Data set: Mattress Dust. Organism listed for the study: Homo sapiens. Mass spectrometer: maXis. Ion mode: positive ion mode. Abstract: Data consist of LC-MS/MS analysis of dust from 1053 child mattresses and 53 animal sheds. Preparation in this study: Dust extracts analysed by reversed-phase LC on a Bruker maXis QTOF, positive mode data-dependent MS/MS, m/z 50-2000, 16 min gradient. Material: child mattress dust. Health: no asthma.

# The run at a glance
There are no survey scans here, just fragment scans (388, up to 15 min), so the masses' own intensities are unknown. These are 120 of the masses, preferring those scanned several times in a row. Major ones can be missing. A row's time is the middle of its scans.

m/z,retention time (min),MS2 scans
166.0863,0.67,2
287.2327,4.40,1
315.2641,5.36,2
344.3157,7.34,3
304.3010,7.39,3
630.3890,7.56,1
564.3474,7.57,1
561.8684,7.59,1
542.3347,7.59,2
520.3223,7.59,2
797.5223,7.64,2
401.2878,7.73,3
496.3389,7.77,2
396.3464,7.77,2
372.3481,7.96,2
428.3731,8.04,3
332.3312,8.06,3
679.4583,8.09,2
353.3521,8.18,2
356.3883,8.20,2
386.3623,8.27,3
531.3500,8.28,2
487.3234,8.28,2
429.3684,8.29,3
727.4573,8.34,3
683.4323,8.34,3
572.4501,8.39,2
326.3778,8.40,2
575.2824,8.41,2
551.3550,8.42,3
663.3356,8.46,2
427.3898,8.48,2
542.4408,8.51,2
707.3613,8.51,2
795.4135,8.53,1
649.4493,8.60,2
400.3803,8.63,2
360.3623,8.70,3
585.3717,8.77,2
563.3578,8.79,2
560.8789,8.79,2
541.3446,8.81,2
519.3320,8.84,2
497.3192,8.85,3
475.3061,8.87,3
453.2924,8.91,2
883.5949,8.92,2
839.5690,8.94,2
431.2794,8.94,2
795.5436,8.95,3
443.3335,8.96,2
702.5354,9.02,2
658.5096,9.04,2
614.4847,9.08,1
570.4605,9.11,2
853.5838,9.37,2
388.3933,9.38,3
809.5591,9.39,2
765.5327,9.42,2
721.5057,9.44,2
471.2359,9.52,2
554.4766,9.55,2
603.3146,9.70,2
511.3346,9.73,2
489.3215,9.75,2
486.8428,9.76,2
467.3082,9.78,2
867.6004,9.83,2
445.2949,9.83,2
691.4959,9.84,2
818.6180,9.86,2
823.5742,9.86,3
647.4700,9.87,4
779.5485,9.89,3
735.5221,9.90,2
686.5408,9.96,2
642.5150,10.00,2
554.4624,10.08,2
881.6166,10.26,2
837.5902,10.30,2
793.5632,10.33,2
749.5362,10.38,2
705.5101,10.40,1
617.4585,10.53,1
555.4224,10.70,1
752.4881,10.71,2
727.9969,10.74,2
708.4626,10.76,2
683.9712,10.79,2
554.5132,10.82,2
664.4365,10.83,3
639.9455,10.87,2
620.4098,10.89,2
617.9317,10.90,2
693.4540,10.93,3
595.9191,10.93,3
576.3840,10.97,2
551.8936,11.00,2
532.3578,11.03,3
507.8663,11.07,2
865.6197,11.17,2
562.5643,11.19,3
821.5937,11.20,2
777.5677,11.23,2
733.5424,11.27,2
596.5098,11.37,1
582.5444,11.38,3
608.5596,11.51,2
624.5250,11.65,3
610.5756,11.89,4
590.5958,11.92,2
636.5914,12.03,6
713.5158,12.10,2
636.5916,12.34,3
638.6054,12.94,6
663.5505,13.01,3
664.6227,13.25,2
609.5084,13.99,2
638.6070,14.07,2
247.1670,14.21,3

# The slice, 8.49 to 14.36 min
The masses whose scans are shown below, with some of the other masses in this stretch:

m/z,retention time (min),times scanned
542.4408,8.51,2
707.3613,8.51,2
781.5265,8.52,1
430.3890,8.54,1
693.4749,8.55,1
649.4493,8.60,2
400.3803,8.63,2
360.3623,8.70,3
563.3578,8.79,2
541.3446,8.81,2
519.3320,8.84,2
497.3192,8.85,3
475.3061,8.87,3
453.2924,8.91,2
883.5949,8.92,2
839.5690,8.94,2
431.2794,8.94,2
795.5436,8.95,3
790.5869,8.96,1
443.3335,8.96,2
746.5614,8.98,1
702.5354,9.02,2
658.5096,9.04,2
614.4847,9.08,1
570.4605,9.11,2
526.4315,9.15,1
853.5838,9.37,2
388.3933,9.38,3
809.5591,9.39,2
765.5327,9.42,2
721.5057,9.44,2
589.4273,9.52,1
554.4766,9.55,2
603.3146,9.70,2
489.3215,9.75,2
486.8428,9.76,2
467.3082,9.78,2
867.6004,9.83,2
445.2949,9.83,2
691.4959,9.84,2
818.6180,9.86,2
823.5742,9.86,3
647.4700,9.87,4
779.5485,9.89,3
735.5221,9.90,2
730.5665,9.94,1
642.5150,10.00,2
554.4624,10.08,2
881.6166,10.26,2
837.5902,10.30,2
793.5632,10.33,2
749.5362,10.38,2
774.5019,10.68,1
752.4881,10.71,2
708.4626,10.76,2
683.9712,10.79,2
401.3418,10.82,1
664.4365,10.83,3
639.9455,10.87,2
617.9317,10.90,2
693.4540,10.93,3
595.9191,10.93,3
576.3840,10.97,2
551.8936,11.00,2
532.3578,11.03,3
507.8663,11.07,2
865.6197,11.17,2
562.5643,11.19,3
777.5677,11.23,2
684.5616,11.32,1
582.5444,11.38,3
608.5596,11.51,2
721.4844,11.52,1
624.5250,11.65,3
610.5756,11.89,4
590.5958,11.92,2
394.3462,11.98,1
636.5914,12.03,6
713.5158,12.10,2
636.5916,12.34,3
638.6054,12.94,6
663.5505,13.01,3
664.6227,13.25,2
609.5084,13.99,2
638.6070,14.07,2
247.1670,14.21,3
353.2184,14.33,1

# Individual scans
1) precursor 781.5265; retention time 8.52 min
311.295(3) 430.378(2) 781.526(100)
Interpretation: [M+Na]+ of C38H78O14; a weak lead is CCCCCCCCCCCCOCCOCCOCCOCCOCCOCCOCCOCCOCCOCCOCCOCCOCCO or something close to it. This ion alone may not settle the call.
Peaks:
  311.295 C20H39O2+
  781.526 precursor

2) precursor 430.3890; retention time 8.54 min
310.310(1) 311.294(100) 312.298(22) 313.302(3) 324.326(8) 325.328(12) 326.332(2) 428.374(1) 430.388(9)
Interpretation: [M]+ of C25H52NO4; a weak lead is bis(2-hydroxyethyl)-methyl-(2-octadecanoyloxyethyl)azanium, CCCCCCCCCCCCCCCCCC(=O)OCC[N+](C)(CCO)CCO or something close to it.
Peaks:
  311.294 C20H39O2+ loss of C5H13NO2
  324.326 C21H42NO+ loss of C4H10O3
  430.388 precursor

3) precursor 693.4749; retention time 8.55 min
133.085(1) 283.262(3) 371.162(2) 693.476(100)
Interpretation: [M+Na]+ of C34H70O12; a weak lead is CCCCCCCCCCCCOCCOCCOCCOCCOCCOCCOCCOCCOCCOCCOCCO or something close to it. This ion alone may not settle the call.
Peaks:
  133.085 C6H13O3+
  283.262 C18H35O2+
  693.476 precursor

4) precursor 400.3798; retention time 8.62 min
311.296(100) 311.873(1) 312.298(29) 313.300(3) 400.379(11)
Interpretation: [M]+ of C24H50NO3; a weak lead is 2-hydroxyethyl-dimethyl-(2-octadecanoyloxyethyl)azanium, CCCCCCCCCCCCCCCCCC(=O)OCC[N+](C)(C)CCO or something close to it.
Peaks:
  311.296 C20H39O2+ loss of C4H11NO
  400.379 precursor

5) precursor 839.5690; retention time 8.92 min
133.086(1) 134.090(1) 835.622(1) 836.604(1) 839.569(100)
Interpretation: Tentative composition C41H84NaO15+. This scan alone may not settle the call.

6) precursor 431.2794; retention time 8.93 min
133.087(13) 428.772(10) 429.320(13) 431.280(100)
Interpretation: Composition C26H39O5+; not identified further. This scan alone may not settle the call.

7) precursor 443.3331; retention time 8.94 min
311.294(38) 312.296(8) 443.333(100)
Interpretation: C23H48NaO6+; most likely C23H48O6 as [M+Na]+. No structure assigned. This ion alone may not settle the call.
Peaks:
  311.294 C20H39O2+
  443.333 precursor

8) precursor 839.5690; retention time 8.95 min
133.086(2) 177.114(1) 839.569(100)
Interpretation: C41H84NaO15+; most likely C41H84O15 as [M+Na]+. No structure assigned.
Possible structures for C41H84O15 [M+Na]+ (probability):
  CCCCCCCCCCCCCOCCOCCOCCOCCOCCOCCOCCOCCOCCOCCOCCOCCOCCOCCO 0.47
  CC(C)CCCCCCCCCCOCCOCCOCCOCCOCCOCCOCCOCCOCCOCCOCCOCCOCCOCCO 0.05
  not listed 0.48
Peaks:
  133.086 C6H13O3+
  839.569 precursor

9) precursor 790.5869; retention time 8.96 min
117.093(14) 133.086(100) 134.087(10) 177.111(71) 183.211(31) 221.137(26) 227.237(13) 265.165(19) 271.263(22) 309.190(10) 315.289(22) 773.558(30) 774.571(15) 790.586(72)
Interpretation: Tentative composition C39H84NO14+.
Possible structures for C39H80O14 [M+NH4]+ (probability):
  CCCCCCCCCCCCCOCCOCCOCCOCCOCCOCCOCCOCCOCCOCCOCCOCCOCCO 0.22
  CC(C)CCCCCCCCCCOCCOCCOCCOCCOCCOCCOCCOCCOCCOCCOCCOCCOCCO 0.04
  not listed 0.74
Peaks:
  133.086 C6H13O3+
  183.211 C13H27+
  221.137 C10H21O5+
  227.237 C15H31O+
  265.165 C12H25O6+
  271.263 C17H35O2+
  309.190 C14H29O7+
  315.289 C19H39O3+
  773.558 C39H81O14+ loss of NH3
  790.586 precursor

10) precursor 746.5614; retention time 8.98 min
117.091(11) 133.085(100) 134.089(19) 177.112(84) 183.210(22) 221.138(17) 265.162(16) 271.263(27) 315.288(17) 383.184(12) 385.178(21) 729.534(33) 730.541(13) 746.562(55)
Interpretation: Tentative composition C37H80NO13+.
Possible structures for C37H76O13 [M+NH4]+ (probability):
  CCCCCCCCCCCCCOCCOCCOCCOCCOCCOCCOCCOCCOCCOCCOCCOCCO 0.28
  CC(C)CCCCCCCCCCOCCOCCOCCOCCOCCOCCOCCOCCOCCOCCOCCOCCO 0.04
  CCCCCCC(CCCCC)COCCOCCOCCOCCOCCOCCOCCOCCOCCOCCOCCOCCO 0.03
  not listed 0.65
Peaks:
  117.091 C6H13O2+
  133.085 C6H13O3+
  183.210 C13H27+
  221.138 C10H21O5+
  265.162 C12H25O6+
  271.263 C17H35O2+
  315.288 C19H39O3+
  729.534 C37H77O13+ loss of NH3
  746.562 precursor

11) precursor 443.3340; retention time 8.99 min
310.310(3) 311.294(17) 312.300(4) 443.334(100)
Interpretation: C23H48NaO6+; most likely C23H48O6 as [M+Na]+. No structure assigned. This ion alone may not settle the call.
Peaks:
  311.294 C20H39O2+
  443.334 precursor

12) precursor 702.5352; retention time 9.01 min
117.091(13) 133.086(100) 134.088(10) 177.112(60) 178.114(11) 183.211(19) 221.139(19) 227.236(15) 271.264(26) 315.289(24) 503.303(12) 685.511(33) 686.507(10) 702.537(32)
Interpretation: C35H76NO12+; most likely C35H72O12 as [M+NH4]+. No structure assigned. Class: Organooxygen compounds.
Possible structures for C35H72O12 [M+NH4]+ (probability):
  CCCCCCCCCCCCCOCCOCCOCCOCCOCCOCCOCCOCCOCCOCCOCCO 0.32
  CC(C)CCCCCCCCCCOCCOCCOCCOCCOCCOCCOCCOCCOCCOCCOCCO 0.04
  not listed 0.64
Peaks:
  117.091 C6H13O2+
  133.086 C6H13O3+
  183.211 C13H27+
  221.139 C10H21O5+
  227.236 C15H31O+
  271.264 C17H35O2+
  315.289 C19H39O3+
  503.303 C22H47O12+ loss of C13H29N
  685.511 C35H73O12+ loss of NH3
  686.507 C34H72NO12+ loss of CH4
  702.537 precursor

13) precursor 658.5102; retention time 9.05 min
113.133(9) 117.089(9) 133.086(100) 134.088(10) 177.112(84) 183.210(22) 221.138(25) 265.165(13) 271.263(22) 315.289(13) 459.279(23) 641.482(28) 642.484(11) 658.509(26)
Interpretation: [M+NH4]+ of C33H68O11; a weak lead is C13-Alcohol-10-ethoxylate, CCCCCCCCCCCCCOCCOCCOCCOCCOCCOCCOCCOCCOCCOCCO or something close to it.
Possible structures for C33H68O11 [M+NH4]+ (probability):
  C13-Alcohol-10-ethoxylate, CCCCCCCCCCCCCOCCOCCOCCOCCOCCOCCOCCOCCOCCOCCO 0.41
  CC(C)CCCCCCCCCCOCCOCCOCCOCCOCCOCCOCCOCCOCCOCCO 0.04
  not listed 0.55
Peaks:
  113.133 C8H17+
  117.089 C6H13O2+
  133.086 C6H13O3+
  183.210 C13H27+
  221.138 C10H21O5+
  265.165 C12H25O6+
  271.263 C17H35O2+
  315.289 C19H39O3+
  459.279 C20H43O11+ loss of C13H29N
  641.482 C33H69O11+ loss of NH3
  658.509 precursor

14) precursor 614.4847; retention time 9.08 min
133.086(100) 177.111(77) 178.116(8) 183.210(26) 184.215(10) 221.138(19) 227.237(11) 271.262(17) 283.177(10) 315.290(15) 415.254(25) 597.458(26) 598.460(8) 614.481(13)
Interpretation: [M+NH4]+ of C31H64O10; a weak lead is CCCCCCCCCCCCCOCCOCCOCCOCCOCCOCCOCCOCCOCCO or something close to it. Class: Organooxygen compounds.
Possible structures for C31H64O10 [M+NH4]+ (probability):
  CCCCCCCCCCCCCOCCOCCOCCOCCOCCOCCOCCOCCOCCO 0.37
  CC(C)CCCCCCCCCCOCCOCCOCCOCCOCCOCCOCCOCCOCCO 0.06
  CCCCCCCCCCC(C)COCCOCCOCCOCCOCCOCCOCCOCCOCCO 0.04
  not listed 0.53
Peaks:
  133.086 C6H13O3+
  183.210 C13H27+
  221.138 C10H21O5+
  227.237 C15H31O+
  271.262 C17H35O2+
  283.177 C12H27O7+
  315.290 C19H39O3+
  415.254 C18H39O10+ loss of C13H29N
  597.458 C31H65O10+ loss of NH3
  614.481 precursor

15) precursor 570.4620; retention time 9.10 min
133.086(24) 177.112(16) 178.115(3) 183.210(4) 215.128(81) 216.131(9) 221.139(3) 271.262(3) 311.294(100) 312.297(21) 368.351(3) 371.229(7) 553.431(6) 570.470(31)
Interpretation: C29H64NO9+; most likely C29H60O9 as [M+NH4]+. No structure assigned. Class: Organooxygen compounds. This scan alone may not settle the call.
Possible structures for C29H60O9 [M+NH4]+ (probability):
  CCCCCCCCCCCCCOCCOCCOCCOCCOCCOCCOCCOCCO 0.25
  CC(C)CCCCCCCCCCOCCOCCOCCOCCOCCOCCOCCOCCO 0.09
  not listed 0.66
Peaks:
  133.086 C6H13O3+
  183.210 C13H27+
  215.128 C11H19O4+
  311.294 C20H39O2+
  371.229 C16H35O9+ loss of C13H29N
  553.431 C29H61O9+ loss of NH3

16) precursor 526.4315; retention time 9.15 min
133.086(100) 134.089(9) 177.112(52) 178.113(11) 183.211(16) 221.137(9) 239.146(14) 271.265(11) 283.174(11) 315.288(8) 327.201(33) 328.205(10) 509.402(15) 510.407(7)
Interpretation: C27H60NO8+; most likely C27H56O8 as [M+NH4]+. No structure assigned.
Possible structures for C27H56O8 [M+NH4]+ (probability):
  CCCCCCCCCCCCCOCCOCCOCCOCCOCCOCCOCCO 0.23
  CC(C)CCCCCCCCCCOCCOCCOCCOCCOCCOCCOCCO 0.15
  not listed 0.62
Peaks:
  183.211 C13H27+
  239.146 C10H23O6+
  271.265 C17H35O2+
  283.174 C12H27O7+
  327.201 C14H31O8+ loss of C13H29N
  509.402 C27H57O8+ loss of NH3

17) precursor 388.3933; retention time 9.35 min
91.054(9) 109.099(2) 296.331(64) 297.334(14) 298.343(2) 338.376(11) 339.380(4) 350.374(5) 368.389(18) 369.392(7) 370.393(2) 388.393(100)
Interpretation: [M]+ of C27H50N: N-Benzyldimethylstearyl ammonium, CCCCCCCCCCCCCCCCCC[N+](C)(C)Cc1ccccc1, or an isomer much like it. Class: Benzene and substituted derivatives.
Peaks:
  91.054 C7H7+
  296.331 C20H42N+ loss of C7H8
  338.376 C23H48N+ loss of C4H2
  350.374 C24H48N+ loss of C3H2
  388.393 precursor

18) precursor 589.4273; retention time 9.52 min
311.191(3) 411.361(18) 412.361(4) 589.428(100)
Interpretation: Tentative composition C32H61O9+. This scan alone may not settle the call.
Possible structures for C32H60O9 [M+H]+ (probability):
  C=C(C)C(=O)OCCOCCOCCOCCOCCOCCOC(=O)CCCCCCCCCCCCCCC 0.16
  not listed 0.84
Peaks:
  411.361 C29H47O+
  589.428 precursor

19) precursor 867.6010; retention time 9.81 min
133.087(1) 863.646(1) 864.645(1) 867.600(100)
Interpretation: Tentative composition C43H88NaO15+. This scan alone may not settle the call.

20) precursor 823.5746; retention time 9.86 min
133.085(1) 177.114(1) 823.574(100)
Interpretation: Tentative composition C41H84NaO14+.
Possible structures for C41H84O14 [M+Na]+ (probability):
  CCCCCCCCCCCCCCCOCCOCCOCCOCCOCCOCCOCCOCCOCCOCCOCCOCCOCCO 0.42
  not listed 0.58
Peaks:
  133.085 C6H13O3+
  823.574 precursor

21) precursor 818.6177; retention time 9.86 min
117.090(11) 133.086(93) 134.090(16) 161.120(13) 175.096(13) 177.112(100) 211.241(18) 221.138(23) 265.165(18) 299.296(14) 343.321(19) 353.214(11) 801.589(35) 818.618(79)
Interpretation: [M+NH4]+ of C41H84O14; a weak lead is CCCCCCCCCCCCCCCOCCOCCOCCOCCOCCOCCOCCOCCOCCOCCOCCOCCOCCO or something close to it. Class: Organooxygen compounds.
Possible structures for C41H84O14 [M+NH4]+ (probability):
  CCCCCCCCCCCCCCCOCCOCCOCCOCCOCCOCCOCCOCCOCCOCCOCCOCCOCCO 0.38
  not listed 0.62
Peaks:
  117.090 C6H13O2+
  133.086 C6H13O3+
  175.096 C8H15O4+
  211.241 C15H31+
  221.138 C10H21O5+
  265.165 C12H25O6+
  299.296 C19H39O2+
  343.321 C21H43O3+
  801.589 C41H85O14+ loss of NH3
  818.618 precursor

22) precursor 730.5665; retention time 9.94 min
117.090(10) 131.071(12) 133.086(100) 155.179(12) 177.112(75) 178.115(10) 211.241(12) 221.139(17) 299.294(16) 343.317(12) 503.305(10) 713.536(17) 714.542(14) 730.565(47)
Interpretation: C37H80NO12+; most likely C37H76O12 as [M+NH4]+. No structure assigned.
Possible structures for C37H76O12 [M+NH4]+ (probability):
  CCCCCCCCCCCCCCCOCCOCCOCCOCCOCCOCCOCCOCCOCCOCCOCCO 0.44
  not listed 0.56
Peaks:
  117.090 C6H13O2+
  131.071 C6H11O3+
  133.086 C6H13O3+
  155.179 C11H23+
  211.241 C15H31+
  221.139 C10H21O5+
  299.294 C19H39O2+
  343.317 C21H43O3+
  503.305 C22H47O12+
  713.536 C37H77O12+ loss of NH3
  714.542 C36H76NO12+ loss of CH4
  730.565 precursor

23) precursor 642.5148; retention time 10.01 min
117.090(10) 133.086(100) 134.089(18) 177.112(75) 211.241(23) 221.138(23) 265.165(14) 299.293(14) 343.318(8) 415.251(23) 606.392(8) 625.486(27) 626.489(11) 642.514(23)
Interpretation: C33H72NO10+; most likely C33H68O10 as [M+NH4]+. No structure assigned.
Possible structures for C33H68O10 [M+NH4]+ (probability):
  CCCCCCCCCCCCCCCOCCOCCOCCOCCOCCOCCOCCOCCOCCO 0.45
  not listed 0.55
Peaks:
  117.090 C6H13O2+
  133.086 C6H13O3+
  211.241 C15H31+
  221.138 C10H21O5+
  265.165 C12H25O6+
  299.293 C19H39O2+
  343.318 C21H43O3+
  415.251 C18H39O10+
  625.486 C33H69O10+ loss of NH3
  642.514 precursor

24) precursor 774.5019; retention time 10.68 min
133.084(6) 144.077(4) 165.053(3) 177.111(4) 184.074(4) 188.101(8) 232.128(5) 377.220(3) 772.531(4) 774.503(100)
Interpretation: phosphatidylcholine; PC 36:8; C44H72NO8P; [M+H]+.
Peaks:
  165.053 C9H9O3+
  774.503 precursor

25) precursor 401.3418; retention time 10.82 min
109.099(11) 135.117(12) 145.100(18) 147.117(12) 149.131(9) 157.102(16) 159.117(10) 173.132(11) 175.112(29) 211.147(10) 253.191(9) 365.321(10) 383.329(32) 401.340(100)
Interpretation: C27H45O2+; most likely C27H44O2 as [M+H]+. No structure assigned.
Possible structures for C27H44O2 [M+H]+ (probability):
  7-Oxocholesterol, CC(C)CCCC(C)C1CCC2C3C(=O)C=C4CC(O)CCC4(C)C3CCC12C 0.46
  CC(C)CCCC(C)C1CCC2C3C(=O)C4OC45CCCCC5(C)C3CCC12C 0.08
  7-Dehydrocholesterol 5,6-oxide, CC(C)CCCC(C)C1CCC2C3=CC4OC45CC(O)CCC5(C)C3CCC21C 0.07
  CC(C)CCCC(C)C1CCC2C3C(=O)C=C4CCCC(O)C4(C)C3CCC12C 0.05
  CC(C)CCCC(C)C1CCC2C3C(C=O)=C4CC(O)CCC4(C)C3CCC12C 0.04
  not listed 0.30
Peaks:
  109.099 C8H13+
  135.117 C10H15+
  145.100 C11H13+
  147.117 C11H15+
  149.131 C11H17+
  157.102 C12H13+
  159.117 C12H15+
  173.132 C13H17+
  175.112 C12H15O+
  211.147 C16H19+
  365.321 C27H41+ loss of 2 H2O
  383.329 C27H43O+ loss of H2O
  401.340 precursor

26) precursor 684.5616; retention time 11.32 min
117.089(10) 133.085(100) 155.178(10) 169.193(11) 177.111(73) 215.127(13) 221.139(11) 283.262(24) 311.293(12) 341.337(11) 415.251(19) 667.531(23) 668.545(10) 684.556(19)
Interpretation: C36H78NO10+; most likely C36H74O10 as [M+NH4]+. No structure assigned.
Possible structures for C36H74O10 [M+NH4]+ (probability):
  CCCCCCCCCCCCCCCCCCOCCOCCOCCOCCOCCOCCOCCOCCOCCO 0.44
  not listed 0.56
Peaks:
  117.089 C6H13O2+
  155.178 C11H23+
  169.193 C12H25+
  215.127 C11H19O4+
  283.262 C18H35O2+
  311.293 C20H39O2+
  415.251 C18H39O10+
  667.531 C36H75O10+ loss of NH3
  684.556 precursor

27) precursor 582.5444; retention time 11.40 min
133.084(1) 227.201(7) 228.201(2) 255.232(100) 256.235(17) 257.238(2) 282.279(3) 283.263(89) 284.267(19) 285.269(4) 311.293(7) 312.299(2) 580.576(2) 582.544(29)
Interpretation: Tentative composition C36H72NO4+.
Peaks:
  227.201 C14H27O2+
  255.232 C16H31O2+
  283.263 C18H35O2+
  311.293 C20H39O2+
  582.544 precursor

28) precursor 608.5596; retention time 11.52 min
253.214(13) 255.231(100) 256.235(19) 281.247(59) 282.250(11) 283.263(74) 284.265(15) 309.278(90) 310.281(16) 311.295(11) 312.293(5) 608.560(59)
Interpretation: Tentative composition C38H74NO4+.
Possible structures for C38H74NO4 [M]+ (probability):
  CCCCCCCCC=CCCCCCCCC(=O)OCC[N+](C)(C)CCOC(=O)CCCCCCCCCCCCC (in silico) 0.20
  not listed 0.80
Peaks:
  253.214 C16H29O2+
  255.231 C16H31O2+
  281.247 C18H33O2+
  283.263 C18H35O2+
  309.278 C20H37O2+
  311.295 C20H39O2+
  312.293 C19H38NO2+
  608.560 precursor

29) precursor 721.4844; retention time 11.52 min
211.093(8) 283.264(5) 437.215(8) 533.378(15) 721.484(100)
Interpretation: Tentative composition C39H70NaO10+.
Peaks:
  211.093 C9H16NaO4+
  283.264 C18H35O2+
  437.215 C21H34NaO8+
  721.484 precursor

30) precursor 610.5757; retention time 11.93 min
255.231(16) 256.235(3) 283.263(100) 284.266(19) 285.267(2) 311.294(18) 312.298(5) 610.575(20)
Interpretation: Tentative composition C38H76NO4+.
Possible structures for C38H76NO4 [M]+ (probability):
  bis(2-hexadecanoyloxyethyl)-dimethylazanium, CCCCCCCCCCCCCCCC(=O)OCC[N+](C)(C)CCOC(=O)CCCCCCCCCCCCCCC 0.36
  not listed 0.64
Peaks:
  255.231 C16H31O2+
  283.263 C18H35O2+
  311.294 C20H39O2+
  610.575 precursor

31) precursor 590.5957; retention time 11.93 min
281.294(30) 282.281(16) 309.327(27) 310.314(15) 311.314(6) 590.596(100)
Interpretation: Formula candidates: C38H76N3O+ 0.53. Top candidate: [M+H]+ of C38H75N3O. Assuming C38H76N3O+: peaks explained: 310.314 C20H40NO+, 309.327 C20H41N2+, 282.281 C18H36NO+, 281.294 C18H37N2+.

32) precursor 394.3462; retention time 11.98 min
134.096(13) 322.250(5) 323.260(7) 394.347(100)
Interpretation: [M+H]+ of C28H43N, probably DODPA, CC(C)(C)CC(C)(C)c1ccc(Nc2ccc(C(C)(C)CC(C)(C)C)cc2)cc1.
Possible structures for C28H43N [M+H]+ (probability):
  DODPA, CC(C)(C)CC(C)(C)c1ccc(Nc2ccc(C(C)(C)CC(C)(C)C)cc2)cc1 0.70
  CCCCCC(C)(C)c1ccc(Nc2ccc(C(C)(C)CCCCC)cc2)cc1 0.12
  CCC(C)(C)C(C)(C)c1ccc(Nc2ccc(C(C)(C)C(C)(C)CC)cc2)cc1 0.04
  not listed 0.14
Peaks:
  134.096 C9H12N+
  322.250 C23H32N+ from *C(C)(C)c1ccc(Nc2ccc(C(C)(C)CC(C)(C)C)cc2)cc1
  394.347 precursor

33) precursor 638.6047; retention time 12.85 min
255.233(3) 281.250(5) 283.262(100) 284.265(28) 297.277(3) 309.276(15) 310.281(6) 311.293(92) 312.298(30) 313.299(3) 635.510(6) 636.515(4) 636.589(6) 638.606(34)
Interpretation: Tentative composition C40H80NO4+.
Peaks:
  281.250 C18H33O2+
  283.262 C18H35O2+
  309.276 C20H37O2+
  311.293 C20H39O2+
  638.606 precursor

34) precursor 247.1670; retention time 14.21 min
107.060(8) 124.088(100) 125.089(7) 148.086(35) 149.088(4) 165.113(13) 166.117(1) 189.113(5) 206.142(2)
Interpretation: Tentative composition C12H19N6+.
Peaks:
  107.060 C6H7N2+ loss of C6H12N4
  124.088 C6H10N3+ loss of C6H9N3
  148.086 C8H10N3+ loss of C4H9N3
  165.113 C8H13N4+ loss of C4H6N2
  189.113 C10H13N4+ loss of C2H6N2

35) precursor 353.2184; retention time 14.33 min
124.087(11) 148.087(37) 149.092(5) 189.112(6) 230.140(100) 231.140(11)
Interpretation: Formula candidates: C17H29N4O4+ 0.23.

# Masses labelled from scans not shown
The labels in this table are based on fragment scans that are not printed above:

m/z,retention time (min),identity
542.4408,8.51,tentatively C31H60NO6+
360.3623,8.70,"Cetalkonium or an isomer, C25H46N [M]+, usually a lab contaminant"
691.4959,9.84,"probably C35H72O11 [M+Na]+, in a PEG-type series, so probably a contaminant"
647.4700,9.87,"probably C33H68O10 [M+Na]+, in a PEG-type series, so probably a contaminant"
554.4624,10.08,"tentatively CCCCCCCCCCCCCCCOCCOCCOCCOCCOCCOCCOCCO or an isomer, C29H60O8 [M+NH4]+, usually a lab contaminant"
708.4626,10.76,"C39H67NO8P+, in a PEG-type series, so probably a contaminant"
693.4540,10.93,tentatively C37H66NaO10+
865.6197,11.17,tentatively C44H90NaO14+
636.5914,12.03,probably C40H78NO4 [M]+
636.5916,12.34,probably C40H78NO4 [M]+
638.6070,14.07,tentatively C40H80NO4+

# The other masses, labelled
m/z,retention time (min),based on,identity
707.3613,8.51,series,"likely an ethoxylated polymer, one of a series with steps of C2H4O"
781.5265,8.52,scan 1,"tentatively CCCCCCCCCCCCOCCOCCOCCOCCOCCOCCOCCOCCOCCOCCOCCOCCOCCO or an isomer, C38H78O14 [M+Na]+, usually a lab contaminant"
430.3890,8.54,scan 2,"tentatively bis(2-hydroxyethyl)-methyl-(2-octadecanoyloxyethyl)azanium or an isomer, C25H52NO4 [M]+, usually a lab contaminant"
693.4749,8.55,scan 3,"tentatively CCCCCCCCCCCCOCCOCCOCCOCCOCCOCCOCCOCCOCCOCCOCCO or an isomer, C34H70O12 [M+Na]+, usually a lab contaminant"
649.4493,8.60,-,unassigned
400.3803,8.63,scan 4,"tentatively 2-hydroxyethyl-dimethyl-(2-octadecanoyloxyethyl)azanium or an isomer, C24H50NO3 [M]+, usually a lab contaminant"
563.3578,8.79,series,"likely an ethoxylated polymer, one of a series with steps of C2H4O"
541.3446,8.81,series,"likely an ethoxylated polymer, one of a series with steps of C2H4O"
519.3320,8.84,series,"likely an ethoxylated polymer, one of a series with steps of C2H4O"
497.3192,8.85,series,"likely an ethoxylated polymer, one of a series with steps of C2H4O"
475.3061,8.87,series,"likely an ethoxylated polymer, one of a series with steps of C2H4O"
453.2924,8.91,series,"likely an ethoxylated polymer, one of a series with steps of C2H4O"
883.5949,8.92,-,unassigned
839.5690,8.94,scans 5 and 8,probably C41H84O15 [M+Na]+
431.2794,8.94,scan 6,"probably C26H39O5+, in a PEG-type series, so probably a contaminant"
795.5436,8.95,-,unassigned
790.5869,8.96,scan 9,"tentatively C39H84NO14+, in a PEG-type series, so probably a contaminant"
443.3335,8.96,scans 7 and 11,probably C23H48O6 [M+Na]+
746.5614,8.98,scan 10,"tentatively C37H80NO13+, in a PEG-type series, so probably a contaminant"
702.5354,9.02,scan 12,"probably C35H72O12 [M+NH4]+, in a PEG-type series, so probably a contaminant"
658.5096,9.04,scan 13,"tentatively C13-Alcohol-10-ethoxylate or an isomer, C33H68O11 [M+NH4]+, usually a lab contaminant"
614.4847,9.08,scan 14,"tentatively CCCCCCCCCCCCCOCCOCCOCCOCCOCCOCCOCCOCCOCCO or an isomer, C31H64O10 [M+NH4]+, usually a lab contaminant"
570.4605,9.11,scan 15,"probably C29H60O9 [M+NH4]+, in a PEG-type series, so probably a contaminant"
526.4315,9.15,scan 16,"probably C27H56O8 [M+NH4]+, in a PEG-type series, so probably a contaminant"
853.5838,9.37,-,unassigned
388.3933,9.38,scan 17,"N-Benzyldimethylstearyl ammonium or an isomer, C27H50N [M]+, usually a lab contaminant"
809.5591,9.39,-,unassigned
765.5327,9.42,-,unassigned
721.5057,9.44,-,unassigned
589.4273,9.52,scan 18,tentatively C32H61O9+
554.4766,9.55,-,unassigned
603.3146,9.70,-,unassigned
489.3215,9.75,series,"likely an ethoxylated polymer, one of a series with steps of C2H4O"
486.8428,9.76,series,"likely an ethoxylated polymer, one of a series with steps of C2H4O"
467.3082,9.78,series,"likely an ethoxylated polymer, one of a series with steps of C2H4O"
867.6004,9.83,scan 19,"tentatively C43H88NaO15+, in a PEG-type series, so probably a contaminant"
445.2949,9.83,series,"likely an ethoxylated polymer, one of a series with steps of C2H4O"
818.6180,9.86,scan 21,"tentatively CCCCCCCCCCCCCCCOCCOCCOCCOCCOCCOCCOCCOCCOCCOCCOCCOCCOCCO or an isomer, C41H84O14 [M+NH4]+, usually a lab contaminant"
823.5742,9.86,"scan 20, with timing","probably [M+Na]+ of the molecule that gives 818.6180 (C41H84O14), usually a lab contaminant"
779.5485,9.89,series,"likely an ethoxylated polymer, one of a series with steps of C2H4O"
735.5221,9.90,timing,probably [M+Na]+ of the molecule that gives 730.5665 (C37H76O12)
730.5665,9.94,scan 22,probably C37H76O12 [M+NH4]+
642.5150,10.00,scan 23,probably C33H68O10 [M+NH4]+
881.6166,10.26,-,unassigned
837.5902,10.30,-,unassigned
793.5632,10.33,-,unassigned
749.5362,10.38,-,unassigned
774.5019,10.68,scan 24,"PC 36:8, C44H72NO8P [M+H]+"
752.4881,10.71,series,"likely an ethoxylated polymer, one of a series with steps of C2H4O"
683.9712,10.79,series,"likely an ethoxylated polymer, one of a series with steps of C2H4O"
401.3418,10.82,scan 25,probably C27H44O2 [M+H]+
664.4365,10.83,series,"likely an ethoxylated polymer, one of a series with steps of C2H4O"
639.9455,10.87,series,"likely an ethoxylated polymer, one of a series with steps of C2H4O"
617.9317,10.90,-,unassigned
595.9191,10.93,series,"likely an ethoxylated polymer, one of a series with steps of C2H4O"
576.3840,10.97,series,"likely an ethoxylated polymer, one of a series with steps of C2H4O"
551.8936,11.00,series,"likely an ethoxylated polymer, one of a series with steps of C2H4O"
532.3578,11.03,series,"likely an ethoxylated polymer, one of a series with steps of C2H4O"
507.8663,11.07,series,"likely an ethoxylated polymer, one of a series with steps of C2H4O"
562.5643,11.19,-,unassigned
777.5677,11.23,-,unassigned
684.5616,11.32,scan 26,probably C36H74O10 [M+NH4]+
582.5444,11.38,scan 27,tentatively C36H72NO4+
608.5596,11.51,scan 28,tentatively C38H74NO4+
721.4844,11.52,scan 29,tentatively C39H70NaO10+
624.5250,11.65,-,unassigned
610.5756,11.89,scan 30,tentatively C38H76NO4+
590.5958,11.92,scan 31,unassigned
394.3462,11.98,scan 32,"likely DODPA, C28H43N [M+H]+, usually a lab contaminant"
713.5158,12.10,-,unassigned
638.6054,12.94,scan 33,tentatively C40H80NO4+
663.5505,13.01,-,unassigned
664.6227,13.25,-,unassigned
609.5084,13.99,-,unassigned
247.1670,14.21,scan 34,tentatively C12H19N6+
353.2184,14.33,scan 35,unassigned

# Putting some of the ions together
- At 9.86 min, 2 masses probably come from one molecule, tentatively CCCCCCCCCCCCCCCOCCOCCOCCOCCOCCOCCOCCOCCOCCOCCOCCOCCOCCO or an isomer (C41H84O14), usually a lab contaminant: 818.6180 [M+NH4]+ and 823.5742 [M+Na]+.
- At 9.94 min, 2 masses probably come from one molecule, C37H76O12: 730.5665 [M+NH4]+ and 735.5221 [M+Na]+.